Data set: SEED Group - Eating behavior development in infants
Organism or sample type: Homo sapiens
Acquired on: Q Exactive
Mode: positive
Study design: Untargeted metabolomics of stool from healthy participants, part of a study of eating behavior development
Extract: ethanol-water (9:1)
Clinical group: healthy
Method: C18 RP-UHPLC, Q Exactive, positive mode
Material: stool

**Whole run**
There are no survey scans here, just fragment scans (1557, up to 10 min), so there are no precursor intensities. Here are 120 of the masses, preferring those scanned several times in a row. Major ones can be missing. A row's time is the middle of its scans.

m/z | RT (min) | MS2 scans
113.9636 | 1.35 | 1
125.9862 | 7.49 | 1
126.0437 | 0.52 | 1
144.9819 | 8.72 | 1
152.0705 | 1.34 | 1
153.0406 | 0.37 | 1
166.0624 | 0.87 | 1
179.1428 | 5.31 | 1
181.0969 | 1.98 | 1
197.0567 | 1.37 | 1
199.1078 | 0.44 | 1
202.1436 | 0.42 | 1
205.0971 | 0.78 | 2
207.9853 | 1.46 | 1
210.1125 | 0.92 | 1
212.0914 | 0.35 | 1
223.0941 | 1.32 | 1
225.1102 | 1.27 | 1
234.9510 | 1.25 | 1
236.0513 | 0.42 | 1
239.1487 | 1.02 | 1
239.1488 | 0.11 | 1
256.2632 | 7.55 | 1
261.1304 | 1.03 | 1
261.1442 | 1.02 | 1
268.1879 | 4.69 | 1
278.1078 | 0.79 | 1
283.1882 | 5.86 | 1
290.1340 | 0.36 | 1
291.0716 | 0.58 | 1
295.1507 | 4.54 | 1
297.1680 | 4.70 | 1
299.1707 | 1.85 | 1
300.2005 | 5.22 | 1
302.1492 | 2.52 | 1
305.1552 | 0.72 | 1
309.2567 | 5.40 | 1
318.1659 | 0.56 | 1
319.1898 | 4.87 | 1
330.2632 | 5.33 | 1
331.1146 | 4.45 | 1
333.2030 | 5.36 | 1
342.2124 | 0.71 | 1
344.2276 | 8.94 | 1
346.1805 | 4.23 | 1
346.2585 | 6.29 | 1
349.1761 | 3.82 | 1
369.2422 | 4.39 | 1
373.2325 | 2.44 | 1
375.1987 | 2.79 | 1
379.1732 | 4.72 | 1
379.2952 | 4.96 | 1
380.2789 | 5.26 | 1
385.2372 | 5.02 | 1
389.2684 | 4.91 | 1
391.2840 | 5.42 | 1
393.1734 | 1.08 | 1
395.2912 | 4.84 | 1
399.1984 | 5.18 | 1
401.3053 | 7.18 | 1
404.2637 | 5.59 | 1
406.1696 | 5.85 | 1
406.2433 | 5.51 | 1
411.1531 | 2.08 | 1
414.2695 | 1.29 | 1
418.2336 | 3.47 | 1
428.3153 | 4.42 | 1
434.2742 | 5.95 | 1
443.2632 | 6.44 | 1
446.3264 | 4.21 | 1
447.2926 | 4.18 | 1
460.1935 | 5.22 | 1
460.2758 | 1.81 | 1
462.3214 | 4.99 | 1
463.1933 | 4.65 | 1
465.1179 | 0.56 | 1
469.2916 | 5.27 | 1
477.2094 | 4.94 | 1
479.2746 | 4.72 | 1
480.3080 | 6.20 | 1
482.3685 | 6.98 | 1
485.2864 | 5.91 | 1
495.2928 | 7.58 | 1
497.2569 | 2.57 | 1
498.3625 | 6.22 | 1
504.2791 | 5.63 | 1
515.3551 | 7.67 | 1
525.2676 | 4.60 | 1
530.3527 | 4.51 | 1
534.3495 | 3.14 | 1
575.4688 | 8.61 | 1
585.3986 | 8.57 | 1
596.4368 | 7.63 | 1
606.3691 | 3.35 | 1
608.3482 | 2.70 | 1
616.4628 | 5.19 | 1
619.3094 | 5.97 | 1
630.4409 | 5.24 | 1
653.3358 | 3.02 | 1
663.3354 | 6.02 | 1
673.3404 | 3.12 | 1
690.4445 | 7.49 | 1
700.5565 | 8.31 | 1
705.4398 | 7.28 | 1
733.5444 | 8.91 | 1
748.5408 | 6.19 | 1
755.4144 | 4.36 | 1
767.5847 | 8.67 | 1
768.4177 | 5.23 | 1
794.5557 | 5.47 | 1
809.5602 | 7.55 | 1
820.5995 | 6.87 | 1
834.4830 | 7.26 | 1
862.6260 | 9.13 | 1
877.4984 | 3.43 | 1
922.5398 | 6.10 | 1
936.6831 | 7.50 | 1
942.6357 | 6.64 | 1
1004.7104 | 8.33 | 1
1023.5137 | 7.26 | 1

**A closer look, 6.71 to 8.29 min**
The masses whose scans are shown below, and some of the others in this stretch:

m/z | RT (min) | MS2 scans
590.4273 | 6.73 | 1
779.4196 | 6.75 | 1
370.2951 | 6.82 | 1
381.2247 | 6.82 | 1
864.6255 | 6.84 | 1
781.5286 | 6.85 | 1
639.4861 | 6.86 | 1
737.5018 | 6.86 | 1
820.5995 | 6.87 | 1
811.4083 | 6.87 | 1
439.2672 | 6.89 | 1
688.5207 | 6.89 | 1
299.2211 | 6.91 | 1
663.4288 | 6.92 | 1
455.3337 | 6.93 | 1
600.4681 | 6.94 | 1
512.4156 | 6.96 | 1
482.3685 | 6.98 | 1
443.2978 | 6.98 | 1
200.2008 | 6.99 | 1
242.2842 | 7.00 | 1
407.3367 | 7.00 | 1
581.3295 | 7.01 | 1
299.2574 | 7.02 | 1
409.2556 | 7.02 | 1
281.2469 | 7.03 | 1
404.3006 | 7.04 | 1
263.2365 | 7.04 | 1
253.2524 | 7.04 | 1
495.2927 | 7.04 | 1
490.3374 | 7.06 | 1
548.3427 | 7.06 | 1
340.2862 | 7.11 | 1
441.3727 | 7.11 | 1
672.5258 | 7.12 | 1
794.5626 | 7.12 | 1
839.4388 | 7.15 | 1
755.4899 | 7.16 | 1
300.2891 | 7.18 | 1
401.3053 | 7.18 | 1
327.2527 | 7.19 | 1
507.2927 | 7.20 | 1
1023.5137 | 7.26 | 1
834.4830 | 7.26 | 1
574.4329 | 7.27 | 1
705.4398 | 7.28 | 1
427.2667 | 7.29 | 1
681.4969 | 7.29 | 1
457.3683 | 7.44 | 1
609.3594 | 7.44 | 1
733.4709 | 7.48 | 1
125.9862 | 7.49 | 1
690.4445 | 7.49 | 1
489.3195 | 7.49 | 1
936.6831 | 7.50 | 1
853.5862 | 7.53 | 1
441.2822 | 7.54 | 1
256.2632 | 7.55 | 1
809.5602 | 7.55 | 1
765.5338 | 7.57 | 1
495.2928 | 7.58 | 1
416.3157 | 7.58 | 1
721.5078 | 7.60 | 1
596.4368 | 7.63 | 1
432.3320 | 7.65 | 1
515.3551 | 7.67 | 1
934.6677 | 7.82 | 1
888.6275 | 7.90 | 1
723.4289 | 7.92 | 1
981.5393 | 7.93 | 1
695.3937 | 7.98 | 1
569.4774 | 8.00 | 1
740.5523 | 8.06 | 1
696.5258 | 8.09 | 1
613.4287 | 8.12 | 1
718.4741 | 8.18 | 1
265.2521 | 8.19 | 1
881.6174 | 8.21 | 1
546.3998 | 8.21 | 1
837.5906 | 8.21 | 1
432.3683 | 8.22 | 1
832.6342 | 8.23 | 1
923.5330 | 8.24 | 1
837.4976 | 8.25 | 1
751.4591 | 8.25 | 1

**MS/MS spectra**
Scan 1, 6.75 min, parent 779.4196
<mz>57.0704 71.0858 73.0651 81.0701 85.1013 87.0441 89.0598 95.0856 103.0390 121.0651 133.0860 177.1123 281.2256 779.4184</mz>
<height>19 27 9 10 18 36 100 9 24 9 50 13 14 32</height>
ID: Fragments with one fitting formula: 121.0651 C8H9O+, 103.0390 C4H7O3+, 95.0856 C7H11+, 89.0598 C4H9O2+, 87.0441 C4H7O2+, 85.1013 C6H13+, 81.0701 C6H9+, 73.0651 C4H9O+, 71.0858 C5H11+, 57.0704 C4H9+.

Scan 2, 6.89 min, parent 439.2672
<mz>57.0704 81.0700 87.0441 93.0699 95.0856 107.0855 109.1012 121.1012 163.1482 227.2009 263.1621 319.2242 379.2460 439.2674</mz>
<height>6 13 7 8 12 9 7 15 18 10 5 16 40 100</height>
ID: Ion C22H40NaO7+, likely [M+Na]+ of C22H40O7; structure open.
Peak formulas, by exact mass:
57.0704 C4H9+
81.0700 C6H9+
87.0441 C4H7O2+
93.0699 C7H9+
95.0856 C7H11+
107.0855 C8H11+
109.1012 C8H13+
121.1012 C9H13+
163.1482 C12H19+
227.2009 C14H27O2+
263.1621 C14H24NaO3+
319.2242 C18H32NaO3+
379.2460 C20H36NaO5+
439.2674 precursor

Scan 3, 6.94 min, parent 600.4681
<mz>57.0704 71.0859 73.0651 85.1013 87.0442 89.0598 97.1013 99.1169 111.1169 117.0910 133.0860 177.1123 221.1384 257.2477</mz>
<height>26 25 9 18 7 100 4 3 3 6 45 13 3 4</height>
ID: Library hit: Polidocanol; C30H62O10; [M+NH4]+; CCCCCCCCCCCCOCCOCCOCCOCCOCCOCCOCCOCCOCCO. Chain, branch and double-bond positions are not determined.
Peak formulas, by exact mass:
57.0704 C4H9+
71.0859 C5H11+
73.0651 C4H9O+
85.1013 C6H13+
87.0442 C4H7O2+
89.0598 C4H9O2+
97.1013 C7H13+
99.1169 C7H15+
111.1169 C8H15+
117.0910 C6H13O2+
177.1123 C8H17O4+
221.1384 C10H21O5+
257.2477 C16H33O2+

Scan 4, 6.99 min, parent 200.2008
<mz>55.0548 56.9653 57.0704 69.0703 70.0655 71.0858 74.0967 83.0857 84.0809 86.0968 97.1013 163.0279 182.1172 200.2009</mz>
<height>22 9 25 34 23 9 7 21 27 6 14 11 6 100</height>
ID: Ion C12H26NO+, likely [M+H]+ of C12H25NO; structure open.
Structure candidates for C12H25NO [M+H]+, most likely first:
1-nitrosododecane, CCCCCCCCCCCCN=O, p=0.10
something else, p=0.90
Peak formulas, by exact mass:
55.0548 C4H7+
57.0704 C4H9+
69.0703 C5H9+
70.0655 C4H8N+
71.0858 C5H11+
74.0967 C4H12N+
83.0857 C6H11+
84.0809 C5H10N+
86.0968 C5H12N+
97.1013 C7H13+
200.2009 precursor

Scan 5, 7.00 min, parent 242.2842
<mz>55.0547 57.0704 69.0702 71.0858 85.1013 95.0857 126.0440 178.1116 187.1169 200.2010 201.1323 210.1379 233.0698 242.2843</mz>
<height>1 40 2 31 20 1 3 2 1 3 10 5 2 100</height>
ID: The ion is C16H36N+.
Peak formulas, by exact mass:
57.0704 C4H9+
69.0702 C5H9+
71.0858 C5H11+
85.1013 C6H13+
242.2843 precursor

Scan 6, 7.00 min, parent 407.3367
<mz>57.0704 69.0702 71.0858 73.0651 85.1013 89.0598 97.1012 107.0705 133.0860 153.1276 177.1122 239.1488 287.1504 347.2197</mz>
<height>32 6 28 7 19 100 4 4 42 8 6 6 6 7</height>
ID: C22H46O6, [M+H]+: Laureth-5 or an isomer (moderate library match). CCCCCCCCCCCCOCCOCCOCCOCCOCCO Branching and double-bond position are not determined by this spectrum.
Peak formulas, by exact mass:
57.0704 C4H9+
69.0702 C5H9+
71.0858 C5H11+
73.0651 C4H9O+
85.1013 C6H13+
97.1012 C7H13+
239.1488 C10H23O6+

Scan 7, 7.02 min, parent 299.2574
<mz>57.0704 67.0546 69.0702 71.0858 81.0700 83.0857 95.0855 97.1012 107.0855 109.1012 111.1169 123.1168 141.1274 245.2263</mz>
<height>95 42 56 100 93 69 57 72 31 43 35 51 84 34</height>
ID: The ion is C18H35O3+.
Peak formulas, by exact mass:
57.0704 C4H9+
67.0546 C5H7+
69.0702 C5H9+
71.0858 C5H11+
81.0700 C6H9+
83.0857 C6H11+
95.0855 C7H11+
97.1012 C7H13+
107.0855 C8H11+
109.1012 C8H13+
111.1169 C8H15+
123.1168 C9H15+
141.1274 C9H17O+
245.2263 C18H29+

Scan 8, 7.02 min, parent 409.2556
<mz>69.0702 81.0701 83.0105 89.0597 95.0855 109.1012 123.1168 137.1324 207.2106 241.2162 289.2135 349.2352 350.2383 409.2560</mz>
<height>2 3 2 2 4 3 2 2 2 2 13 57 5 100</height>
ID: Ion C21H38NaO6+, likely [M+Na]+ of C21H38O6; structure open.
Peak formulas, by exact mass:
81.0701 C6H9+
83.0105 C2H4NaO2+
95.0855 C7H11+
109.1012 C8H13+
241.2162 C15H29O2+
289.2135 C17H30NaO2+
349.2352 C19H34NaO4+
409.2560 precursor

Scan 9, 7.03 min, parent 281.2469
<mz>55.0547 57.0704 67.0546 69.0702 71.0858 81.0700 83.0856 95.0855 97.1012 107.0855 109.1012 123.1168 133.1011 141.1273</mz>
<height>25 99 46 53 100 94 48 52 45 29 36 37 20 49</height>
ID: The ion is C18H33O2+. Likely class: Fatty Acyls.
Peak formulas, by exact mass:
55.0547 C4H7+
57.0704 C4H9+
67.0546 C5H7+
69.0702 C5H9+
71.0858 C5H11+
81.0700 C6H9+
83.0856 C6H11+
95.0855 C7H11+
97.1012 C7H13+
107.0855 C8H11+
109.1012 C8H13+
123.1168 C9H15+
141.1273 C9H17O+

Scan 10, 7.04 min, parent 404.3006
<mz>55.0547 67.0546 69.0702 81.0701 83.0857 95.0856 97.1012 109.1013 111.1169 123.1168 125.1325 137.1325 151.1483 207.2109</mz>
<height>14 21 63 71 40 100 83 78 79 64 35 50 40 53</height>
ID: Elutes with scan 8, and the two masses fit one molecule, C21H38O6, as [M+Na]+ there and [M+NH4]+ here. So this ion is probably C21H42NO6+.
Peak formulas, by exact mass:
55.0547 C4H7+
67.0546 C5H7+
69.0702 C5H9+
81.0701 C6H9+
83.0857 C6H11+
95.0856 C7H11+
97.1012 C7H13+
109.1013 C8H13+
111.1169 C8H15+
123.1168 C9H15+
125.1325 C9H17+
137.1325 C10H17+
151.1483 C11H19+
207.2109 C15H27+

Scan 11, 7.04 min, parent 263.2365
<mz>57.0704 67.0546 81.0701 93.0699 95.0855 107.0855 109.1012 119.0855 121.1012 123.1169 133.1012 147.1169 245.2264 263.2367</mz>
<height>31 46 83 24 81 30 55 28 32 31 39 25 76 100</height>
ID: The ion is C18H31O+.
Peak formulas, by exact mass:
57.0704 C4H9+
67.0546 C5H7+
81.0701 C6H9+
93.0699 C7H9+
95.0855 C7H11+
107.0855 C8H11+
109.1012 C8H13+
119.0855 C9H11+
121.1012 C9H13+
123.1169 C9H15+
147.1169 C11H15+
245.2264 C18H29+
263.2367 precursor

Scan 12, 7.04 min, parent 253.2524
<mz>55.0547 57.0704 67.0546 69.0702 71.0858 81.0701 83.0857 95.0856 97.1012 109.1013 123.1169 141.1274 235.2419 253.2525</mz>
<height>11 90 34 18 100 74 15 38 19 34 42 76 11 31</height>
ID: The ion is C17H33O+.
Peak formulas, by exact mass:
55.0547 C4H7+
57.0704 C4H9+
67.0546 C5H7+
69.0702 C5H9+
71.0858 C5H11+
81.0701 C6H9+
83.0857 C6H11+
95.0856 C7H11+
97.1012 C7H13+
109.1013 C8H13+
123.1169 C9H15+
141.1274 C9H17O+
235.2419 C17H31+
253.2525 precursor

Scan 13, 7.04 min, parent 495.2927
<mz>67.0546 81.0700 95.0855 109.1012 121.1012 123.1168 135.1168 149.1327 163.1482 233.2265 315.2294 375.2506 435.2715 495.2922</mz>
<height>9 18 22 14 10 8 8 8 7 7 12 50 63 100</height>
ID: Ion C25H44NaO8+, likely [M+Na]+ of C25H44O8; structure open. Likely class: Carboxylic acids and derivatives.
Peak formulas, by exact mass:
67.0546 C5H7+
81.0700 C6H9+
95.0855 C7H11+
109.1012 C8H13+
121.1012 C9H13+
123.1168 C9H15+
135.1168 C10H15+
149.1327 C11H17+
163.1482 C12H19+
233.2265 C17H29+
315.2294 C19H32NaO2+
375.2506 C21H36NaO4+
435.2715 C23H40NaO6+
495.2922 precursor

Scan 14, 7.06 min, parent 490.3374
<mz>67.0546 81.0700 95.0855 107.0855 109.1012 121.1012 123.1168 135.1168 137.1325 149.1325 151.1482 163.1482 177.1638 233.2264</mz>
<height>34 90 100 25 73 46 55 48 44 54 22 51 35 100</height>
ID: Elutes with scan 13, and the two masses fit one molecule, C25H44O8, as [M+Na]+ there and [M+NH4]+ here. So this ion is probably C25H48NO8+.
Peak formulas, by exact mass:
67.0546 C5H7+
81.0700 C6H9+
95.0855 C7H11+
107.0855 C8H11+
109.1012 C8H13+
121.1012 C9H13+
123.1168 C9H15+
135.1168 C10H15+
137.1325 C10H17+
149.1325 C11H17+
151.1482 C11H19+
163.1482 C12H19+
177.1638 C13H21+
233.2264 C17H29+

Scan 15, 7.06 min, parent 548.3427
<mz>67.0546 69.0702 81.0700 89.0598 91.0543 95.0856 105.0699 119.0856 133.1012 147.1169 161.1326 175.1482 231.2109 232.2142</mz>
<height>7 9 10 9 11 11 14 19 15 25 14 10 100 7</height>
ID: Tentative composition C27H50NO10+.
Peak formulas, by exact mass:
67.0546 C5H7+
69.0702 C5H9+
81.0700 C6H9+
89.0598 C4H9O2+
91.0543 C7H7+
95.0856 C7H11+
105.0699 C8H9+
119.0856 C9H11+
147.1169 C11H15+
161.1326 C12H17+
175.1482 C13H19+
231.2109 C17H27+

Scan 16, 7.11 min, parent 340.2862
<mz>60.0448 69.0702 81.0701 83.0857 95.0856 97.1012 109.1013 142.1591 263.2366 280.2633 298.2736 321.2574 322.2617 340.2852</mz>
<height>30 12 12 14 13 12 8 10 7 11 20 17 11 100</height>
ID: The ion is C20H38NO3+.
Peak formulas, by exact mass:
60.0448 C2H6NO+
69.0702 C5H9+
81.0701 C6H9+
83.0857 C6H11+
95.0856 C7H11+
97.1012 C7H13+
109.1013 C8H13+
142.1591 C9H20N+
263.2366 C18H31O+
280.2633 C18H34NO+
298.2736 C18H36NO2+
340.2852 precursor

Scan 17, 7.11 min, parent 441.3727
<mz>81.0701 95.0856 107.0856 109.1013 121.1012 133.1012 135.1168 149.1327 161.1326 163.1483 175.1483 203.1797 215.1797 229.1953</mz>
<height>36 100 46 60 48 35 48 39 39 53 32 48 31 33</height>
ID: The ion is C30H49O2+.
Peak formulas, by exact mass:
81.0701 C6H9+
95.0856 C7H11+
107.0856 C8H11+
109.1013 C8H13+
121.1012 C9H13+
135.1168 C10H15+
149.1327 C11H17+
161.1326 C12H17+
163.1483 C12H19+
175.1483 C13H19+
203.1797 C15H23+
215.1797 C16H23+
229.1953 C17H25+

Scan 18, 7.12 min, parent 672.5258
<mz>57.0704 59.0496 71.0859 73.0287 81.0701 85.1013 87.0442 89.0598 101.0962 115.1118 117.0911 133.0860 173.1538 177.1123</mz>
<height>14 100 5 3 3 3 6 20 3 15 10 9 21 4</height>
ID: Ion C34H74NO11+, likely [M+NH4]+ of C34H70O11; structure open.
Structure candidates for C34H70O11 [M+NH4]+, most likely first:
CCCCOC(C)COC(C)COC(C)COC(C)COC(C)COC(C)COC(C)COC(C)COC(C)COC(C)CO, p=0.20
CCCCOCC(C)OCC(C)OCC(C)OCC(C)OCC(C)OCC(C)OCC(C)OCC(C)OCC(C)OCC(C)O (in silico), p=0.18
something else, p=0.62
Peak formulas, by exact mass:
57.0704 C4H9+
59.0496 C3H7O+
71.0859 C5H11+
87.0442 C4H7O2+
89.0598 C4H9O2+
115.1118 C7H15O+
117.0911 C6H13O2+
173.1538 C10H21O2+

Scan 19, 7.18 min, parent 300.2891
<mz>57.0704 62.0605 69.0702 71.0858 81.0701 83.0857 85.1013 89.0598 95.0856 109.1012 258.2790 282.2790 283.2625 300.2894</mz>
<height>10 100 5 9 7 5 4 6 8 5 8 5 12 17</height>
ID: C18H37NO2, seen as [M+H]+. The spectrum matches Palmitoylethanolamide, OCCNC(=O)CCCCCCCCCCCCCCC (MSI level 2). Branching and double-bond position are not determined by this spectrum.
Peak formulas, by exact mass:
57.0704 C4H9+
62.0605 C2H8NO+
69.0702 C5H9+
71.0858 C5H11+
81.0701 C6H9+
83.0857 C6H11+
85.1013 C6H13+
95.0856 C7H11+
109.1012 C8H13+
282.2790 C18H36NO+
283.2625 C18H35O2+
300.2894 precursor

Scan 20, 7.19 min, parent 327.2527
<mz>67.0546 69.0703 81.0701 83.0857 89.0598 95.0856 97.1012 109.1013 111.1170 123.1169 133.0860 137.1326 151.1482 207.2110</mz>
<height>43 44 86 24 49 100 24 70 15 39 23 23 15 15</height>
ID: Ion C19H35O4+, likely [M+H]+ of C19H34O4; structure open.
Peak formulas, by exact mass:
67.0546 C5H7+
69.0703 C5H9+
81.0701 C6H9+
83.0857 C6H11+
95.0856 C7H11+
97.1012 C7H13+
109.1013 C8H13+
111.1170 C8H15+
123.1169 C9H15+
137.1326 C10H17+
151.1482 C11H19+
207.2110 C15H27+

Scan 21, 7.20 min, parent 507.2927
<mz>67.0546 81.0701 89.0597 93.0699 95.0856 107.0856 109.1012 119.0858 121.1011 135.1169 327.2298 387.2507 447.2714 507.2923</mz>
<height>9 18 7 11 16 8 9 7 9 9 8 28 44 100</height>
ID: Ion C26H44NaO8+, likely [M+Na]+ of C26H44O8; structure open.
Peak formulas, by exact mass:
67.0546 C5H7+
81.0701 C6H9+
89.0597 C4H9O2+
93.0699 C7H9+
95.0856 C7H11+
107.0856 C8H11+
109.1012 C8H13+
119.0858 C9H11+
121.1011 C9H13+
135.1169 C10H15+
327.2298 C20H32NaO2+
387.2507 C22H36NaO4+
447.2714 C24H40NaO6+
507.2923 precursor

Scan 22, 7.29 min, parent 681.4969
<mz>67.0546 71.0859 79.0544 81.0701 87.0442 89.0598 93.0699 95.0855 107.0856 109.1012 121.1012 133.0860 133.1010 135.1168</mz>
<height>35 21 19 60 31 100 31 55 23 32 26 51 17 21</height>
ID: Fragments with one fitting formula: 135.1168 C10H15+, 121.1012 C9H13+, 109.1012 C8H13+, 107.0856 C8H11+, 95.0855 C7H11+, 93.0699 C7H9+, 89.0598 C4H9O2+, 87.0442 C4H7O2+, 81.0701 C6H9+, 79.0544 C6H7+, 71.0859 C5H11+, 67.0546 C5H7+.

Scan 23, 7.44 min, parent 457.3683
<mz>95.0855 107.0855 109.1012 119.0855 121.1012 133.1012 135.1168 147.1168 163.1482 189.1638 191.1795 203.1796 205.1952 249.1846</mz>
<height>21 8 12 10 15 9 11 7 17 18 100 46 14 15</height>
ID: [M+H]+ of C30H48O3; a weak lead is Oleanolic acid, CC1(C)CCC2(C(=O)O)CCC3(C)C(=CCC4C5(C)CCC(O)C(C)(C)C5CCC43C)C2C1 or something close to it.
Structure candidates for C30H48O3 [M+H]+, most likely first:
Oleanolic acid, CC1(C)CCC2(C(=O)O)CCC3(C)C(=CCC4C5(C)CCC(O)C(C)(C)C5CCC43C)C2C1, p=0.21
Ursolic acid, CC1CCC2(C(=O)O)CCC3(C)C(=CCC4C5(C)CCC(O)C(C)(C)C5CCC43C)C2C1C, p=0.12
Katonic acid, CC1(C(=O)O)CCC2(C)CCC3(C)C(=CCC4C5(C)CCC(O)C(C)(C)C5CCC43C)C2C1, p=0.07
Ursolic acid (Malol), CC1CC(C(=O)O)C2CCC3(C)C(=CCC4C5(C)CCC(O)C(C)(C)C5CCC43C)C2C1C, p=0.05
Oleanolic Acid (Caryophyllin), CC1(C)CC(C(=O)O)C2CCC3(C)C(=CCC4C5(C)CCC(O)C(C)(C)C5CCC43C)C2C1, p=0.05
something else, p=0.50
Peak formulas, by exact mass:
95.0855 C7H11+
107.0855 C8H11+
109.1012 C8H13+
119.0855 C9H11+
121.1012 C9H13+
135.1168 C10H15+
147.1168 C11H15+
163.1482 C12H19+
189.1638 C14H21+
191.1795 C14H23+
203.1796 C15H23+
205.1952 C15H25+
249.1846 C16H25O2+

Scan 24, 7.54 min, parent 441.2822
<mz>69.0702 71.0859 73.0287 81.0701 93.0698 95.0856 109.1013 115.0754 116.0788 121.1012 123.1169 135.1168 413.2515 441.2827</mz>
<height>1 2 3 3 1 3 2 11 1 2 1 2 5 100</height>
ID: Losses from the precursor: C2H4 to 413.2515. Fragments with one fitting formula: 135.1168 C10H15+, 123.1169 C9H15+, 121.1012 C9H13+, 115.0754 C6H11O2+, 109.1013 C8H13+, 95.0856 C7H11+, 93.0698 C7H9+, 81.0701 C6H9+, 73.0287 C3H5O2+, 71.0859 C5H11+, 69.0702 C5H9+. Candidate ion formulas, none certain: C24H41O7+, score 0.23.

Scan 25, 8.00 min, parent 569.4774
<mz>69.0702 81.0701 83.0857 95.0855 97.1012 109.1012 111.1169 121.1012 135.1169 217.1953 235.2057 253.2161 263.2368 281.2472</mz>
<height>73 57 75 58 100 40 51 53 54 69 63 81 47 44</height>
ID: Ion C34H65O6+, likely [M+H]+ of C34H64O6; structure open.
Peak formulas, by exact mass:
69.0702 C5H9+
81.0701 C6H9+
83.0857 C6H11+
95.0855 C7H11+
97.1012 C7H13+
109.1012 C8H13+
111.1169 C8H15+
121.1012 C9H13+
135.1169 C10H15+
217.1953 C16H25+
235.2057 C16H27O+
253.2161 C16H29O2+
263.2368 C18H31O+
281.2472 C18H33O2+

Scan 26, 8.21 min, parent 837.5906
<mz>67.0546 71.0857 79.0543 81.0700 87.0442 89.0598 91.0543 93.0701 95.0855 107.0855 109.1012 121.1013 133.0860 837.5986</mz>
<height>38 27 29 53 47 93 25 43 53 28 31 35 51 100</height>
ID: Fragments with one fitting formula: 121.1013 C9H13+, 109.1012 C8H13+, 107.0855 C8H11+, 95.0855 C7H11+, 93.0701 C7H9+, 91.0543 C7H7+, 89.0598 C4H9O2+, 87.0442 C4H7O2+, 81.0700 C6H9+, 79.0543 C6H7+, 71.0857 C5H11+, 67.0546 C5H7+.

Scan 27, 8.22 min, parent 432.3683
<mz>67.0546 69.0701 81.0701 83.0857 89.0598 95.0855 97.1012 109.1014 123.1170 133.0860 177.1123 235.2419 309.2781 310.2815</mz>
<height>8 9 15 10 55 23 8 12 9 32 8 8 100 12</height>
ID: The ion is C24H50NO5+.
Peak formulas, by exact mass:
67.0546 C5H7+
69.0701 C5H9+
81.0701 C6H9+
83.0857 C6H11+
95.0855 C7H11+
97.1012 C7H13+
109.1014 C8H13+
123.1170 C9H15+
235.2419 C17H31+

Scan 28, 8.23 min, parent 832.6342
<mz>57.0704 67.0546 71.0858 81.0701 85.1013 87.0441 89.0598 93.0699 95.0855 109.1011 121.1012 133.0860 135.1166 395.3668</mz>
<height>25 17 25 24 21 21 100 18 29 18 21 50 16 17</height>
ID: Tentative composition C42H90NO14+. A better scan would help confirm this.
Structure candidates for C42H86O14 [M+NH4]+, most likely first:
CCCCCCCCCCCCCCCCOCCOCCOCCOCCOCCOCCOCCOCCOCCOCCOCCOCCOCCO, p=0.30
something else, p=0.70
Peak formulas, by exact mass:
57.0704 C4H9+
67.0546 C5H7+
71.0858 C5H11+
81.0701 C6H9+
85.1013 C6H13+
87.0441 C4H7O2+
89.0598 C4H9O2+
93.0699 C7H9+
95.0855 C7H11+
109.1011 C8H13+
121.1012 C9H13+
135.1166 C10H15+
395.3668 C29H47+

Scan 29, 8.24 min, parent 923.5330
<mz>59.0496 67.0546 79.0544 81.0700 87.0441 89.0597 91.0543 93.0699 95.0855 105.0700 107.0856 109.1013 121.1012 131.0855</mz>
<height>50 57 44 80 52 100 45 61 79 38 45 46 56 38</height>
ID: Fragments with one fitting formula: 131.0855 C10H11+, 121.1012 C9H13+, 109.1013 C8H13+, 107.0856 C8H11+, 105.0700 C8H9+, 95.0855 C7H11+, 93.0699 C7H9+, 91.0543 C7H7+, 89.0597 C4H9O2+, 87.0441 C4H7O2+, 81.0700 C6H9+, 79.0544 C6H7+, 67.0546 C5H7+, 59.0496 C3H7O+.

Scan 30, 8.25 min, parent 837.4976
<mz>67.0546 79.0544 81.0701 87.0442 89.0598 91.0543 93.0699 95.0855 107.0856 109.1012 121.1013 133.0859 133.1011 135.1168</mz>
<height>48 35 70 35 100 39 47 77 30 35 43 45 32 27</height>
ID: Fragments with one fitting formula: 135.1168 C10H15+, 121.1013 C9H13+, 109.1012 C8H13+, 107.0856 C8H11+, 95.0855 C7H11+, 93.0699 C7H9+, 91.0543 C7H7+, 89.0598 C4H9O2+, 87.0442 C4H7O2+, 81.0701 C6H9+, 79.0544 C6H7+, 67.0546 C5H7+.

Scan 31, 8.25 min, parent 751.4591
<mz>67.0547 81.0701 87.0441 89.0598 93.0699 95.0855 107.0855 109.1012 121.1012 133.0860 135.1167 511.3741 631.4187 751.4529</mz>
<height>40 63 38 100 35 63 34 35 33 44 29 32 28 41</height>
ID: Tentative composition C41H67O12+. A better scan would help confirm this.
Peak formulas, by exact mass:
67.0547 C5H7+
81.0701 C6H9+
87.0441 C4H7O2+
93.0699 C7H9+
95.0855 C7H11+
107.0855 C8H11+
109.1012 C8H13+
121.1012 C9H13+
135.1167 C10H15+
631.4187 C37H59O8+

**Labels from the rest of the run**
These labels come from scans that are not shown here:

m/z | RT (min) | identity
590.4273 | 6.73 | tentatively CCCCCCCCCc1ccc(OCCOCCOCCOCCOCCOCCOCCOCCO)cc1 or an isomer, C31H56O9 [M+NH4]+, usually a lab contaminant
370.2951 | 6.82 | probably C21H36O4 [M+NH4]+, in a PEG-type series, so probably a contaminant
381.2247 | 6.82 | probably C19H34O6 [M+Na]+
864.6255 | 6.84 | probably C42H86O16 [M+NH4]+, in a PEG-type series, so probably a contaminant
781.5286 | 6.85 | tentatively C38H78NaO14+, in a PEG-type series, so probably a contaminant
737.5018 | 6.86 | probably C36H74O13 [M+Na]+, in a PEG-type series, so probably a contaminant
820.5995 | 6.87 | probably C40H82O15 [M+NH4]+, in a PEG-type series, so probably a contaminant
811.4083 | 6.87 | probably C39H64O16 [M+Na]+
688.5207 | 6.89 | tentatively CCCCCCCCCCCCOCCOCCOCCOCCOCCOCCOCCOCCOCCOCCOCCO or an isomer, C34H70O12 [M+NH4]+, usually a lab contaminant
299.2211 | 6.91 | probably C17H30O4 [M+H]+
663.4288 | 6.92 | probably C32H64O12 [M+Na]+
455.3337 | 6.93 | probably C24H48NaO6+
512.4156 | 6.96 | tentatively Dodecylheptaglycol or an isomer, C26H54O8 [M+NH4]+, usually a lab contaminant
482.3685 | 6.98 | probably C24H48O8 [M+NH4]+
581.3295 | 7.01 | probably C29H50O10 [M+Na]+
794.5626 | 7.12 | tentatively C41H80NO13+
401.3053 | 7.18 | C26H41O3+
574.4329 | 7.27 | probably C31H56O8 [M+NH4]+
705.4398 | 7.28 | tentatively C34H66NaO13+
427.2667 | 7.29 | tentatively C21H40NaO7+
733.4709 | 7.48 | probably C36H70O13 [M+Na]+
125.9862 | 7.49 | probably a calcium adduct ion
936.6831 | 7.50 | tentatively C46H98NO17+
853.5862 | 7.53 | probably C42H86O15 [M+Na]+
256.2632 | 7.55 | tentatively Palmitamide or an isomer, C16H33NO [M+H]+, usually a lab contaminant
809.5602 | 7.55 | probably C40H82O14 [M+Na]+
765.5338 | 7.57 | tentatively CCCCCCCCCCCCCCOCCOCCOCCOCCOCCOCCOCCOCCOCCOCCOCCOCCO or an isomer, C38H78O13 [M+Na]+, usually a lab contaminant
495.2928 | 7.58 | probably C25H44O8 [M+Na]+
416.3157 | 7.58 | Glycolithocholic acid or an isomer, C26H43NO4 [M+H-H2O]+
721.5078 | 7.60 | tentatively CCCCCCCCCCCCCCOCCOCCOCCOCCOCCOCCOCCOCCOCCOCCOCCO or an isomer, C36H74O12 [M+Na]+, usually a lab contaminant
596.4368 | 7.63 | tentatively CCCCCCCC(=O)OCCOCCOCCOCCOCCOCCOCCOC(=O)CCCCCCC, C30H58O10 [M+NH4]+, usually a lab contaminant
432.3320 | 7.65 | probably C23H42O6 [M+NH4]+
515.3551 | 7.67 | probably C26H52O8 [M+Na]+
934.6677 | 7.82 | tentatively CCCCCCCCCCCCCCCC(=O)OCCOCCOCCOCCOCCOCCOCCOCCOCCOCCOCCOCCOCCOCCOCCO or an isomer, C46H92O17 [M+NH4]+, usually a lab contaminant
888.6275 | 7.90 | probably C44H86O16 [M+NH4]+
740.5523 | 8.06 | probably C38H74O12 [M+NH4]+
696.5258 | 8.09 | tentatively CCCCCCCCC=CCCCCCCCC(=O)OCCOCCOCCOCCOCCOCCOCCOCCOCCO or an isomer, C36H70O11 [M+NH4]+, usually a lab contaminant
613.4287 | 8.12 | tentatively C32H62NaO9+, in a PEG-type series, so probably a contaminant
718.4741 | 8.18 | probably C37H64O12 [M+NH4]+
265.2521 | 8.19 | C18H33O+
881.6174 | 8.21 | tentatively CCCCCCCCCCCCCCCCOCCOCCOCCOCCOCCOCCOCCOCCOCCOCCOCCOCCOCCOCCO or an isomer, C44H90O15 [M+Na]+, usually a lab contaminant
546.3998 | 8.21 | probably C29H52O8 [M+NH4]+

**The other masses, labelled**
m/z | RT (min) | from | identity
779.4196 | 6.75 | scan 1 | not assigned
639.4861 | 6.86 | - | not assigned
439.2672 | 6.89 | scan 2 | probably C22H40O7 [M+Na]+
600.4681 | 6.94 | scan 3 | putatively Polidocanol or an isomer, C30H62O10 [M+NH4]+, usually a lab contaminant
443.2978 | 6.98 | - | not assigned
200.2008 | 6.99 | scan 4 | probably C12H25NO [M+H]+
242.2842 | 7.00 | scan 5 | C16H36N+
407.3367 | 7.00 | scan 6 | tentatively Laureth-5 or an isomer, C22H46O6 [M+H]+, usually a lab contaminant
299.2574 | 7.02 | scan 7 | C18H35O3+
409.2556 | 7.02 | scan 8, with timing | probably [M+Na]+ of the molecule that gives 404.3006 (C21H38O6)
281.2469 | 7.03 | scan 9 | C18H33O2+
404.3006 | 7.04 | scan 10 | probably C21H38O6 [M+NH4]+
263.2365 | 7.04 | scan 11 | C18H31O+
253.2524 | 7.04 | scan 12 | C17H33O+
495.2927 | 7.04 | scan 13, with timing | probably [M+Na]+ of the molecule that gives 490.3374 (C25H44O8)
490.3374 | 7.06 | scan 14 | probably C25H44O8 [M+NH4]+
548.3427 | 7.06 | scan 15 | tentatively C27H50NO10+
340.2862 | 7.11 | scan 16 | C20H38NO3+
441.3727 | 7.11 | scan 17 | C30H49O2+
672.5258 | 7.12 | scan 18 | probably C34H70O11 [M+NH4]+
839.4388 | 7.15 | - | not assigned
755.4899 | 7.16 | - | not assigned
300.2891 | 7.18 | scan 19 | putatively Palmitoylethanolamide or an isomer, C18H37NO2 [M+H]+
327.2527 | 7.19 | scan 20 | probably C19H34O4 [M+H]+
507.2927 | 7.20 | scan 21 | probably C26H44O8 [M+Na]+
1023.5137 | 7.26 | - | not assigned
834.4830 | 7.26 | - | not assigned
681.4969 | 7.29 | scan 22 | not assigned
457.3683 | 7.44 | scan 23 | tentatively Oleanolic acid or an isomer, C30H48O3 [M+H]+
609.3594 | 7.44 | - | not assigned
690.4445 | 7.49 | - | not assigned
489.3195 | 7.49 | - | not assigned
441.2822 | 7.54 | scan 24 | not assigned
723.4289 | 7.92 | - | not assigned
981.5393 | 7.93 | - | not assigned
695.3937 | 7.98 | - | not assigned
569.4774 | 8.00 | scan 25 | probably C34H64O6 [M+H]+
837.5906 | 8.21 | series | likely a PEG-type polymer or detergent, one of a series 44.026 Da apart in neutral mass
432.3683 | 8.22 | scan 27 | C24H50NO5+
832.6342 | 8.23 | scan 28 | tentatively C42H90NO14+
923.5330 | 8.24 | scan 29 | not assigned
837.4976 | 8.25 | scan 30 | not assigned
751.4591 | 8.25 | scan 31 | tentatively C41H67O12+

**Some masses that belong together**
- At 7.04 min, 2 masses probably come from one molecule, C21H38O6: 404.3006 [M+NH4]+ and 409.2556 [M+Na]+.
- At 7.06 min, 2 masses probably come from one molecule, C25H44O8: 490.3374 [M+NH4]+ and 495.2927 [M+Na]+.